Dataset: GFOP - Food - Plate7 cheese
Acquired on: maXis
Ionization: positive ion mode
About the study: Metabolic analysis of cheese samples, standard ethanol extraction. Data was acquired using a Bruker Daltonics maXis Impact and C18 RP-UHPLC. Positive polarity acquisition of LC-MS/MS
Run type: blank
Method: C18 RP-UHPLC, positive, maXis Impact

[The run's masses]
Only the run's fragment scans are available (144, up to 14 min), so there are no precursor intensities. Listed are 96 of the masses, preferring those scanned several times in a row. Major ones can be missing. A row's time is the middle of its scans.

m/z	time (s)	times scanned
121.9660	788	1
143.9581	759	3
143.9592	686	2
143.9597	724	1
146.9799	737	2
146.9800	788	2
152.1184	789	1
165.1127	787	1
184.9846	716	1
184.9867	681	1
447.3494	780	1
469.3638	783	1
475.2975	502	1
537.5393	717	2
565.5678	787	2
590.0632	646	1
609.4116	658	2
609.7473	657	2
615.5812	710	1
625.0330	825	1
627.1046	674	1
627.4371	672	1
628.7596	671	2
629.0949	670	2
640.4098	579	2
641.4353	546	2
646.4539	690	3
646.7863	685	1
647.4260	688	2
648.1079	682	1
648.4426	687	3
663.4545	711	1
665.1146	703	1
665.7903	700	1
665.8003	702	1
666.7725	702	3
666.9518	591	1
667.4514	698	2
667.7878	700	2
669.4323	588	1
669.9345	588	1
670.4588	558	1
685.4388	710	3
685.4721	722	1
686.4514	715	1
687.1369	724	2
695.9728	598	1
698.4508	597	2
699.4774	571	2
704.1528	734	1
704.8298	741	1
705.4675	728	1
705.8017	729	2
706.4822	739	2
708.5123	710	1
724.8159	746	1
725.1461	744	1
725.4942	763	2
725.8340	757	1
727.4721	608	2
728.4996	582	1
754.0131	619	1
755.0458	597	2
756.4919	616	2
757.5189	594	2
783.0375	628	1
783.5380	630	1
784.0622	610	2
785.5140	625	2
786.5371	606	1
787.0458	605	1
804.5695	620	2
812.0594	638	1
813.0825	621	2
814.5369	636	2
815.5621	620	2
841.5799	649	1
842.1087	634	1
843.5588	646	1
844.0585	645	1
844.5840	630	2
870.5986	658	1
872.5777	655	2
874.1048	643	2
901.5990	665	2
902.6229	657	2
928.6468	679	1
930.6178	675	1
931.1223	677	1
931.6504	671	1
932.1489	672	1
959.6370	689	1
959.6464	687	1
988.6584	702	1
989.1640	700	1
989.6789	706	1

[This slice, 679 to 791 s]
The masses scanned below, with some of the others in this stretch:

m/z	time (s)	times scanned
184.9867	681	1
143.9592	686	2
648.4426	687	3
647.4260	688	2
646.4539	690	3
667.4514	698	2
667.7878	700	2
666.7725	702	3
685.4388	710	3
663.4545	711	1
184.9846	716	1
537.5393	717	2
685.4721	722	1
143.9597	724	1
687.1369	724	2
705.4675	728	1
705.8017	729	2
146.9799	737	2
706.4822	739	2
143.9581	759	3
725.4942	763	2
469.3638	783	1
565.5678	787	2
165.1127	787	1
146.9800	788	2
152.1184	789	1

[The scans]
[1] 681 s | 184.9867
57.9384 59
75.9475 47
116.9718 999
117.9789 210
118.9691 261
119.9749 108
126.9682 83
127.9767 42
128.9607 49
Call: Reads as inorganic or metal-containing ion.

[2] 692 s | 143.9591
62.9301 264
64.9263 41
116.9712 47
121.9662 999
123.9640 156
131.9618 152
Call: Reads as inorganic or metal-containing ion.

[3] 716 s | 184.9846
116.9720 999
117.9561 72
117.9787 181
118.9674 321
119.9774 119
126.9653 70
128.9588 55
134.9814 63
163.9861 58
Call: Reads as inorganic or metal-containing ion.

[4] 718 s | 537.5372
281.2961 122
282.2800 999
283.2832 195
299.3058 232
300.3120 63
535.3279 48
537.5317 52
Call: [M+H]+ of C34H68N2O2; a weak lead is N-[2-(hexadecanoylamino)ethyl]hexadecanamide, CCCCCCCCCCCCCCCC(=O)NCCNC(=O)CCCCCCCCCCCCCCC or something close to it. Class: Fatty Acyls.
Peaks: 281.2961 C18H37N2+; 282.2800 C18H36NO+; 299.3058 C18H39N2O+; 537.5317 C34H69N2O2+ (precursor)

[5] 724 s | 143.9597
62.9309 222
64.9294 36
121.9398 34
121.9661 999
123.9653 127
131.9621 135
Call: Reads as inorganic or metal-containing ion.

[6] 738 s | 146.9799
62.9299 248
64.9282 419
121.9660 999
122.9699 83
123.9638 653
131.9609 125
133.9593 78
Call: Reads as inorganic or metal-containing ion.

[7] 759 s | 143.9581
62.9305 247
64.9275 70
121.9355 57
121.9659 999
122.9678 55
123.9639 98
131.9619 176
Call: Reads as inorganic or metal-containing ion.

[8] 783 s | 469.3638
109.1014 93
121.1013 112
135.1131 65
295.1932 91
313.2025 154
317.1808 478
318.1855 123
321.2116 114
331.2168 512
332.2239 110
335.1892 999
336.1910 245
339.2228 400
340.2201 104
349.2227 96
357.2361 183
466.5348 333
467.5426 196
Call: Fragments with one fitting formula: 121.1013 C9H13+, 109.1014 C8H13+. No formula scored well. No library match.

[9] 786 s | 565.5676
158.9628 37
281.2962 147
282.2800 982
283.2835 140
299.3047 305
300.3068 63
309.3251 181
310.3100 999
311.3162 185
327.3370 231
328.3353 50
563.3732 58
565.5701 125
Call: [M+H]+ of C36H72N2O2; a weak lead is N-[2-(hexadecanoylamino)ethyl]octadecanamide, CCCCCCCCCCCCCCCCCC(=O)NCCNC(=O)CCCCCCCCCCCCCCC or something close to it. Class: Fatty Acyls.
Peaks: 281.2962 C18H37N2+; 282.2800 C18H36NO+; 299.3047 C18H39N2O+; 309.3251 C20H41N2+; 310.3100 C20H40NO+; 327.3370 C20H43N2O+; 565.5701 C36H73N2O2+ (precursor)

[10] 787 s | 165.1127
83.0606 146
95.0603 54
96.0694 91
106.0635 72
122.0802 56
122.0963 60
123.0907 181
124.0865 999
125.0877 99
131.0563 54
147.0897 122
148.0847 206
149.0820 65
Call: Tentative composition C8H13N4+.
Peaks: 83.0606 C4H7N2+ loss of C4H6N2; 95.0603 C5H7N2+ loss of C3H6N2; 123.0907 C7H11N2+ loss of CH2N2; 124.0865 C6H10N3+ loss of C2H3N; 149.0820 C7H9N4+ loss of CH4

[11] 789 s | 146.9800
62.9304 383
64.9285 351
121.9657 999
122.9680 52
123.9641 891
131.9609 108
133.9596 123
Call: Reads as inorganic or metal-containing ion.

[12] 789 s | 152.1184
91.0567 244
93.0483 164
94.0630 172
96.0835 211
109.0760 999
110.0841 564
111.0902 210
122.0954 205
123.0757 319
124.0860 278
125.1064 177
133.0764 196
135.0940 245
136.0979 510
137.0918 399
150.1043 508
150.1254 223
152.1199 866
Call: Losses from the precursor: HCN to 125.1064, C2H4 to 124.0860. Fragments with one fitting formula: 125.1064 C7H13N2+, 124.0860 C6H10N3+, 122.0954 C8H12N+, 109.0760 C6H9N2+. No formula scored well. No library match.

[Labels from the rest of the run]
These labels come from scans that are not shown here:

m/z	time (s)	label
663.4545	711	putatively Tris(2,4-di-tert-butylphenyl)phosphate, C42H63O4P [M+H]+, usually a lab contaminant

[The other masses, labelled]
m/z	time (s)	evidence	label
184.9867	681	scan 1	probably an inorganic or metal-containing ion
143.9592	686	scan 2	probably an inorganic or metal-containing ion
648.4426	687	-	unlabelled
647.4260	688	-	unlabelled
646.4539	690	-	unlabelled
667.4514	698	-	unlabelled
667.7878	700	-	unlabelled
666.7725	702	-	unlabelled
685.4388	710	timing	probably [M+Na]+ of the molecule that gives 663.4545 (putatively Tris(2,4-di-tert-butylphenyl)phosphate), usually a lab contaminant
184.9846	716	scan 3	probably an inorganic or metal-containing ion
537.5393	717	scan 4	tentatively N-[2-(hexadecanoylamino)ethyl]hexadecanamide or an isomer, C34H68N2O2 [M+H]+, usually a lab contaminant
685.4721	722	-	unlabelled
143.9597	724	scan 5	probably an inorganic or metal-containing ion
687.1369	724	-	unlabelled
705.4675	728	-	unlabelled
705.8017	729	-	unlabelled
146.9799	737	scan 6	probably an inorganic or metal-containing ion
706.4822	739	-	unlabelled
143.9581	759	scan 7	probably an inorganic or metal-containing ion
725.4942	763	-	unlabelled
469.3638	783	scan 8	unlabelled
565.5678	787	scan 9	tentatively N-[2-(hexadecanoylamino)ethyl]octadecanamide or an isomer, C36H72N2O2 [M+H]+, usually a lab contaminant
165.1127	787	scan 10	tentatively C8H13N4+
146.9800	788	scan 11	probably an inorganic or metal-containing ion
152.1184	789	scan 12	unlabelled

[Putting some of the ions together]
- At 711 s, 2 masses probably come from one molecule, putatively Tris(2,4-di-tert-butylphenyl)phosphate (C42H63O4P), usually a lab contaminant: 663.4545 [M+H]+ and 685.4388 [M+Na]+.